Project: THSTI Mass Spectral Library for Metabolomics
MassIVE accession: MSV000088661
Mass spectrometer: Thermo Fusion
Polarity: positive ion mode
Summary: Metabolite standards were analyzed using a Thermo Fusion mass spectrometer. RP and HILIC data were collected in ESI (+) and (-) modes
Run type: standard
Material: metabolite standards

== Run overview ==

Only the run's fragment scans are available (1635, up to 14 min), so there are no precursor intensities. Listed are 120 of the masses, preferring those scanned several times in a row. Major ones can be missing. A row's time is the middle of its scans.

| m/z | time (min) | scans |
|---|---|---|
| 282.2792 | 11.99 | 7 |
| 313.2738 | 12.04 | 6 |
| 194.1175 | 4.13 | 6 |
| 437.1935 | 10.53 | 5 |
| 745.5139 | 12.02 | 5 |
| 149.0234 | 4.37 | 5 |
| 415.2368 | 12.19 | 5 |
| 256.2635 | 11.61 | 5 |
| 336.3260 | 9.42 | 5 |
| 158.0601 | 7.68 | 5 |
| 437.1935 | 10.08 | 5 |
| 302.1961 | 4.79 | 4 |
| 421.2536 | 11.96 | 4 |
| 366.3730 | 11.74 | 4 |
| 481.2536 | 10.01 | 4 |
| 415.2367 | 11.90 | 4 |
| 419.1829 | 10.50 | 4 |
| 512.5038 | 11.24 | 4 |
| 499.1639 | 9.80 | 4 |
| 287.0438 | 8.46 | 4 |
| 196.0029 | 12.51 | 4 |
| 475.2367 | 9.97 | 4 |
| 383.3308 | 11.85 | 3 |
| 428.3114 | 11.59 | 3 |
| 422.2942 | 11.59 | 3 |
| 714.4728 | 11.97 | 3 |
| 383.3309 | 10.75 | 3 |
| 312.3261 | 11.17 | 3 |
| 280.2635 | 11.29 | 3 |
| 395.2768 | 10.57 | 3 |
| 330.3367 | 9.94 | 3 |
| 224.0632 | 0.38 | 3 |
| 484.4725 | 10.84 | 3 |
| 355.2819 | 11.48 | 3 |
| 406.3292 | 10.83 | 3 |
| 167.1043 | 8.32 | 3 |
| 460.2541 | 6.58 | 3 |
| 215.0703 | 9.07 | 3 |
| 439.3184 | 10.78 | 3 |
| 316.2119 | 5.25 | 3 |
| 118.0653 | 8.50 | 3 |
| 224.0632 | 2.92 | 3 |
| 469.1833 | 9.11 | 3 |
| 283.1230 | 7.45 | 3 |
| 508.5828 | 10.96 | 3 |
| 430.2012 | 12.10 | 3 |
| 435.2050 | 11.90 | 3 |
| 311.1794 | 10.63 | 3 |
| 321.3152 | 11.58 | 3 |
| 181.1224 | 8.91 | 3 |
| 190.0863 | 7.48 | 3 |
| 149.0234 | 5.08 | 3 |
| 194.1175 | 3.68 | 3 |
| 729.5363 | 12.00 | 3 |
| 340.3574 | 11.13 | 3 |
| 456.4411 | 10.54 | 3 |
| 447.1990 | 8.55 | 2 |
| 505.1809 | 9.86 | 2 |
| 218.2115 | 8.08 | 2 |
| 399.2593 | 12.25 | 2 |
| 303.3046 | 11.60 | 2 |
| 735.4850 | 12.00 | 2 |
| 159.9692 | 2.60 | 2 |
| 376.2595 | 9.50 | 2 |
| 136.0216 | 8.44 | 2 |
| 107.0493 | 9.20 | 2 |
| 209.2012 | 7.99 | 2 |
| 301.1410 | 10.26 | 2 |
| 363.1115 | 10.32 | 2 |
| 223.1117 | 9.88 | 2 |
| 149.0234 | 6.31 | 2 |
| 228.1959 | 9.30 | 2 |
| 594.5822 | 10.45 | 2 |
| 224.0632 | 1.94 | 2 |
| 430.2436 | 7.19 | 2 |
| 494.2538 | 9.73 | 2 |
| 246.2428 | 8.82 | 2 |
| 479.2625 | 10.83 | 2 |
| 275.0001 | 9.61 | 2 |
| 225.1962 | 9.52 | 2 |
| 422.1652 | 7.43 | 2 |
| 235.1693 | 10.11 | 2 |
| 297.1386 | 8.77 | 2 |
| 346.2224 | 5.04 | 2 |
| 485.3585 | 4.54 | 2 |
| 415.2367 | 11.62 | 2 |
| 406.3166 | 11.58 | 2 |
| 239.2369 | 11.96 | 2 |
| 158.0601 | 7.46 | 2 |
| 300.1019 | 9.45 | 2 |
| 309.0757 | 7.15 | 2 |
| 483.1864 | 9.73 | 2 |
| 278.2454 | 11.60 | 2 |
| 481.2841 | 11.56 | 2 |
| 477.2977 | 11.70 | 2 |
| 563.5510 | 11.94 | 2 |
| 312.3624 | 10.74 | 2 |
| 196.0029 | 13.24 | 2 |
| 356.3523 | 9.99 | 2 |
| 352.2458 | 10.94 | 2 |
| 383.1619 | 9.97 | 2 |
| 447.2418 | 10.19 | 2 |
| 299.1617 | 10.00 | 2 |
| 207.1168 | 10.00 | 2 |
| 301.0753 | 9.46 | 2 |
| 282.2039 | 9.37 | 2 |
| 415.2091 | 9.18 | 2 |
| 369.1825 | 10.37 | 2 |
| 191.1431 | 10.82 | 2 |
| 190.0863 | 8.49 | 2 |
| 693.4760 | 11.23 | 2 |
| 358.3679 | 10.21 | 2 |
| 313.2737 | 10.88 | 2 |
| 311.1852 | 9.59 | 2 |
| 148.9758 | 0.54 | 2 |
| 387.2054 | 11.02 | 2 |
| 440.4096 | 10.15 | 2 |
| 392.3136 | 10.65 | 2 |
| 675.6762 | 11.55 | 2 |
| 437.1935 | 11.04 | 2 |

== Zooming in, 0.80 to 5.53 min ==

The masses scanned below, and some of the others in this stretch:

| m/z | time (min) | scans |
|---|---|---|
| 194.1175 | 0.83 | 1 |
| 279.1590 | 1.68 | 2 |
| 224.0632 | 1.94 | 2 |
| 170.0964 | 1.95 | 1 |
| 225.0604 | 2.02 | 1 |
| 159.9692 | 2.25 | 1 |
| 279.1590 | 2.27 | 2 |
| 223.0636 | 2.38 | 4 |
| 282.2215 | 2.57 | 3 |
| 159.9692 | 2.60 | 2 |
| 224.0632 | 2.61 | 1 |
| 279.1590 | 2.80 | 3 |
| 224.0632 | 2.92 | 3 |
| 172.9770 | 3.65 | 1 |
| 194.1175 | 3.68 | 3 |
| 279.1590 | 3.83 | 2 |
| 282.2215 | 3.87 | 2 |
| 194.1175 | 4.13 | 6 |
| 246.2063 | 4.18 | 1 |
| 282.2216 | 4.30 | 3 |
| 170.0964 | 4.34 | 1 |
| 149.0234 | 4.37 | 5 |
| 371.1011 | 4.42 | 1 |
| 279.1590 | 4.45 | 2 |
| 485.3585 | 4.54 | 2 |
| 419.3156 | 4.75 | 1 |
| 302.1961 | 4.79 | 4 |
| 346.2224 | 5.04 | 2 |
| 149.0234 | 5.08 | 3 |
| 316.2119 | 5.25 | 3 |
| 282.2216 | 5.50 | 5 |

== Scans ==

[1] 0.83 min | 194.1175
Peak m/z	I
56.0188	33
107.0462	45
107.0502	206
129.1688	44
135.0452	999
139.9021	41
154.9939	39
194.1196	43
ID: The ion is C11H16NO2+.
Peak formulas, by exact mass: 107.0502: C7H7O+; 135.0452: C8H7O2+; 194.1196: C11H16NO2+ precursor

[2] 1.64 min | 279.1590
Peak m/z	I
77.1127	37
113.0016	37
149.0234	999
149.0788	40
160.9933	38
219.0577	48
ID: C16H23O4+; most likely C16H22O4 as [M+H]+. No structure assigned. Class: Benzene and substituted derivatives.
Peak formulas, by exact mass: 149.0234: C8H5O3+
Possible structures for C16H22O4 [M+H]+ (probability): Dibutyl phthalate, CCCCOC(=O)c1ccccc1C(=O)OCCCC: 34%; Diisobutyl phthalate, CC(C)COC(=O)c1ccccc1C(=O)OCC(C)C: 8%; Octyl hydrogen phthalate, CCCCCCCCOC(=O)c1ccccc1C(=O)O: 6%; MEHP, CCCCC(CC)COC(=O)c1ccccc1C(=O)O: 5%; none of these: 47%

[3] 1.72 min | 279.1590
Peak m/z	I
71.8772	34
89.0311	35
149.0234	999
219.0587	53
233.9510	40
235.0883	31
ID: C16H23O4+; most likely C16H22O4 as [M+H]+. No structure assigned. Class: Benzene and substituted derivatives.
Peak formulas, by exact mass: 149.0234: C8H5O3+
Possible structures for C16H22O4 [M+H]+ (probability): Diisobutyl phthalate, CC(C)COC(=O)c1ccccc1C(=O)OCC(C)C: 28%; Dibutyl phthalate, CCCCOC(=O)c1ccccc1C(=O)OCCCC: 7%; Octyl hydrogen phthalate, CCCCCCCCOC(=O)c1ccccc1C(=O)O: 5%; none of these: 60%

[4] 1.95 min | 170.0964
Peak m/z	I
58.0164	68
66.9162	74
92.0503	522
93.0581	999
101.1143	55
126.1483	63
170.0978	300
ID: The ion is C12H12N+. Class: Benzene and substituted derivatives.
Peak formulas, by exact mass: 92.0503: C6H6N+; 93.0581: C6H7N+•; 170.0978: C12H12N+ precursor

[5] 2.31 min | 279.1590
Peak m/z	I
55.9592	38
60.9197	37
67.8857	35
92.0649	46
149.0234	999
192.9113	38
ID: C16H23O4+; most likely C16H22O4 as [M+H]+. No structure assigned. Class: Benzene and substituted derivatives.
Peak formulas, by exact mass: 149.0234: C8H5O3+
Possible structures for C16H22O4 [M+H]+ (probability): Dibutyl phthalate, CCCCOC(=O)c1ccccc1C(=O)OCCCC: 21%; Diisobutyl phthalate, CC(C)COC(=O)c1ccccc1C(=O)OCC(C)C: 6%; Octyl hydrogen phthalate, CCCCCCCCOC(=O)c1ccccc1C(=O)O: 5%; none of these: 68%

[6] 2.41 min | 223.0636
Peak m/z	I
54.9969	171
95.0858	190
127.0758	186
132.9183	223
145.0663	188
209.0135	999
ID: By mass alone: 127.0758 C7H11O2+, 95.0858 C7H11+. No confident formula. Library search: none.

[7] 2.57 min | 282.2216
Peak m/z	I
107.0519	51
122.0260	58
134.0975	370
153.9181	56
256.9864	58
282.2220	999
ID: C20H28N+; most likely C20H27N as [M+H]+. No structure assigned.
Peak formulas, by exact mass: 134.0975: C9H12N+; 282.2220: C20H28N+ precursor

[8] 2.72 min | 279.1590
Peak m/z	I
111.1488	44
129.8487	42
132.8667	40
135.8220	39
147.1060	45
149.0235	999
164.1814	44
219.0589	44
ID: C16H23O4+; most likely C16H22O4 as [M+H]+. No structure assigned. Class: Benzene and substituted derivatives.
Peak formulas, by exact mass: 149.0235: C8H5O3+

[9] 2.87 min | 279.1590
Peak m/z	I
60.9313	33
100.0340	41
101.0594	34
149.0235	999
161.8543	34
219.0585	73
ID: C16H23O4+; most likely C16H22O4 as [M+H]+. No structure assigned. Class: Benzene and substituted derivatives.
Peak formulas, by exact mass: 149.0235: C8H5O3+

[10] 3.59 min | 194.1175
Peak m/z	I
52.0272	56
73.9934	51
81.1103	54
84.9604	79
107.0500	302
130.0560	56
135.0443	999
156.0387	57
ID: The ion is C11H16NO2+.
Peak formulas, by exact mass: 107.0500: C7H7O+; 135.0443: C8H7O2+

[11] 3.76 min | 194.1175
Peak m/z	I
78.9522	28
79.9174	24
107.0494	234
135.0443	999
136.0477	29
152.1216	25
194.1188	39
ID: The ion is C11H16NO2+.
Peak formulas, by exact mass: 107.0494: C7H7O+; 135.0443: C8H7O2+; 194.1188: C11H16NO2+ precursor

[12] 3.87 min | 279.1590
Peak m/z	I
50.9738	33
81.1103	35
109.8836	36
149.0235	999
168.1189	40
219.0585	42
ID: C16H23O4+; most likely C16H22O4 as [M+H]+. No structure assigned. Class: Benzene and substituted derivatives.
Peak formulas, by exact mass: 149.0235: C8H5O3+
Possible structures for C16H22O4 [M+H]+ (probability): Dibutyl phthalate, CCCCOC(=O)c1ccccc1C(=O)OCCCC: 34%; Diisobutyl phthalate, CC(C)COC(=O)c1ccccc1C(=O)OCC(C)C: 7%; Octyl hydrogen phthalate, CCCCCCCCOC(=O)c1ccccc1C(=O)O: 6%; MEHP, CCCCC(CC)COC(=O)c1ccccc1C(=O)O: 5%; none of these: 48%

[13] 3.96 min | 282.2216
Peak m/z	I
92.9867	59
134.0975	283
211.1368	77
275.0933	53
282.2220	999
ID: C20H28N+; most likely C20H27N as [M+H]+. No structure assigned.
Peak formulas, by exact mass: 134.0975: C9H12N+; 211.1368: C15H17N+•; 282.2220: C20H28N+ precursor

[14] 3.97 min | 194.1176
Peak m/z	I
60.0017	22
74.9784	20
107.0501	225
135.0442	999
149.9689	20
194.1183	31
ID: The ion is C11H16NO2+.
Peak formulas, by exact mass: 107.0501: C7H7O+; 135.0442: C8H7O2+; 194.1183: C11H16NO2+ precursor

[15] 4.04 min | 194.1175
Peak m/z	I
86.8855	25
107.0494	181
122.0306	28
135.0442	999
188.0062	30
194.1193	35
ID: The ion is C11H16NO2+.
Peak formulas, by exact mass: 107.0494: C7H7O+; 135.0442: C8H7O2+; 194.1193: C11H16NO2+ precursor

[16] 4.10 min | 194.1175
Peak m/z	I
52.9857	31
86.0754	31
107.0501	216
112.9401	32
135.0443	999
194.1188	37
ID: The ion is C11H16NO2+.
Peak formulas, by exact mass: 107.0501: C7H7O+; 135.0443: C8H7O2+; 194.1188: C11H16NO2+ precursor

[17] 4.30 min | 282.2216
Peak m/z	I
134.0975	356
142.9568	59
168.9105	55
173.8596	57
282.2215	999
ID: C20H28N+; most likely C20H27N as [M+H]+. No structure assigned.
Peak formulas, by exact mass: 134.0975: C9H12N+; 282.2215: C20H28N+ precursor

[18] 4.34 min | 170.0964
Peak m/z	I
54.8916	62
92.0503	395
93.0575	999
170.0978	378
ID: The ion is C12H12N+.
Peak formulas, by exact mass: 92.0503: C6H6N+; 93.0575: C6H7N+•; 170.0978: C12H12N+ precursor

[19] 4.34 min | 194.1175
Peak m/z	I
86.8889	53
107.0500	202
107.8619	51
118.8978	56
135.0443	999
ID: The ion is C11H16NO2+.
Peak formulas, by exact mass: 107.0500: C7H7O+; 135.0443: C8H7O2+

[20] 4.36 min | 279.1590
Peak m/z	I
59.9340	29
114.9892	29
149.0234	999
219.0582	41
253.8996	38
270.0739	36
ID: C16H23O4+; most likely C16H22O4 as [M+H]+. No structure assigned. Class: Benzene and substituted derivatives.
Peak formulas, by exact mass: 149.0234: C8H5O3+
Possible structures for C16H22O4 [M+H]+ (probability): Diisobutyl phthalate, CC(C)COC(=O)c1ccccc1C(=O)OCC(C)C: 21%; Dibutyl phthalate, CCCCOC(=O)c1ccccc1C(=O)OCCCC: 6%; Octyl hydrogen phthalate, CCCCCCCCOC(=O)c1ccccc1C(=O)O: 5%; none of these: 68%

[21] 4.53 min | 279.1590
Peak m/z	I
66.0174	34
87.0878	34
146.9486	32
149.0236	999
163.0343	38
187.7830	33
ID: C16H23O4+; most likely C16H22O4 as [M+H]+. No structure assigned. Class: Benzene and substituted derivatives.
Peak formulas, by exact mass: 149.0236: C8H5O3+

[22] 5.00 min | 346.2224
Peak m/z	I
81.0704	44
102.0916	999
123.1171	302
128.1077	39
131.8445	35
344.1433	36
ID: C17H32NO6+; most likely C17H31NO6 as [M+H]+. No structure assigned.
Peak formulas, by exact mass: 81.0704: C6H9+; 102.0916: C5H12NO+; 123.1171: C9H15+
Possible structures for C17H31NO6 [M+H]+ (probability): CC1(C)CC(OC(=O)CCC(=O)OCCO)CC(C)(C)N1CCO (in silico): 16%; CC1(C)CC(OCCOC(=O)CCC(=O)O)CC(C)(C)N1CCO (in silico): 5%; none of these: 79%

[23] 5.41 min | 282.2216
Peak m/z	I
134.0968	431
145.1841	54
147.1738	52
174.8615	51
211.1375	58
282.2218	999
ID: C20H28N+; most likely C20H27N as [M+H]+. No structure assigned. Class: Benzene and substituted derivatives.
Peak formulas, by exact mass: 134.0968: C9H12N+; 282.2218: C20H28N+ precursor

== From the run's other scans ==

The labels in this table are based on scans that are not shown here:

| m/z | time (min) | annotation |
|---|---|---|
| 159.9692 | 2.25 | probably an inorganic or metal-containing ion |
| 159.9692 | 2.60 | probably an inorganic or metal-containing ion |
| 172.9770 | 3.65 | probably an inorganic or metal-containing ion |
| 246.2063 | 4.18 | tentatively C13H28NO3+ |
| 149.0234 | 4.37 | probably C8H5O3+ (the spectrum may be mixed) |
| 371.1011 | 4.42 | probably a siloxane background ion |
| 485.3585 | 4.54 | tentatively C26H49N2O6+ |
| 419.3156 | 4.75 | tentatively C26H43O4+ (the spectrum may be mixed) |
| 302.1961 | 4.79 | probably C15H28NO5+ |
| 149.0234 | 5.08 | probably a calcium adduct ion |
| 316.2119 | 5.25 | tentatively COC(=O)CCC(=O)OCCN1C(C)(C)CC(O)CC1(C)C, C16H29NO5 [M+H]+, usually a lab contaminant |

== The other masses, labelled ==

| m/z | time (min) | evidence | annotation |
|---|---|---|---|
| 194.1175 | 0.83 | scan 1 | C11H16NO2+ |
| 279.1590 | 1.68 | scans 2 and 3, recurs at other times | probably C16H22O4 [M+H]+ (perhaps background, or a peak's tail) |
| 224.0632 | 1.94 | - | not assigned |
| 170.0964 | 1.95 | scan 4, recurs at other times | C12H12N+ (perhaps background, or a peak's tail) |
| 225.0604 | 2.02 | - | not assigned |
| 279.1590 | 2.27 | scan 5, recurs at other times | probably C16H22O4 [M+H]+ (perhaps background, or a peak's tail) |
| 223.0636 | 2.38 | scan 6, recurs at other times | not assigned (perhaps background, or a peak's tail) |
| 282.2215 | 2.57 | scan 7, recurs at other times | probably C20H27N [M+H]+ (perhaps background, or a peak's tail) |
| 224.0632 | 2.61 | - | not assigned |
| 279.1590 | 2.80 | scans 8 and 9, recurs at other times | probably C16H22O4 [M+H]+ (perhaps background, or a peak's tail) |
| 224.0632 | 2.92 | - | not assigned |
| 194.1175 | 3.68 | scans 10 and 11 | C11H16NO2+ |
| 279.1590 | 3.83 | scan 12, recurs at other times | probably C16H22O4 [M+H]+ (perhaps background, or a peak's tail) |
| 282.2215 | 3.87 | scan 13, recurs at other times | probably C20H27N [M+H]+ (perhaps background, or a peak's tail) |
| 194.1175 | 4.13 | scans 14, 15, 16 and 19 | C11H16NO2+ |
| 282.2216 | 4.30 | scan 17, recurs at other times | probably C20H27N [M+H]+ (perhaps background, or a peak's tail) |
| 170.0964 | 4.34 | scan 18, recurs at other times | C12H12N+ (perhaps background, or a peak's tail) |
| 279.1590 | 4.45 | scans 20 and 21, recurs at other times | probably C16H22O4 [M+H]+ (perhaps background, or a peak's tail) |
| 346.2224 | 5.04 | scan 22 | probably C17H31NO6 [M+H]+ |
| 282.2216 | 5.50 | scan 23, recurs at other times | probably C20H27N [M+H]+ (perhaps background, or a peak's tail) |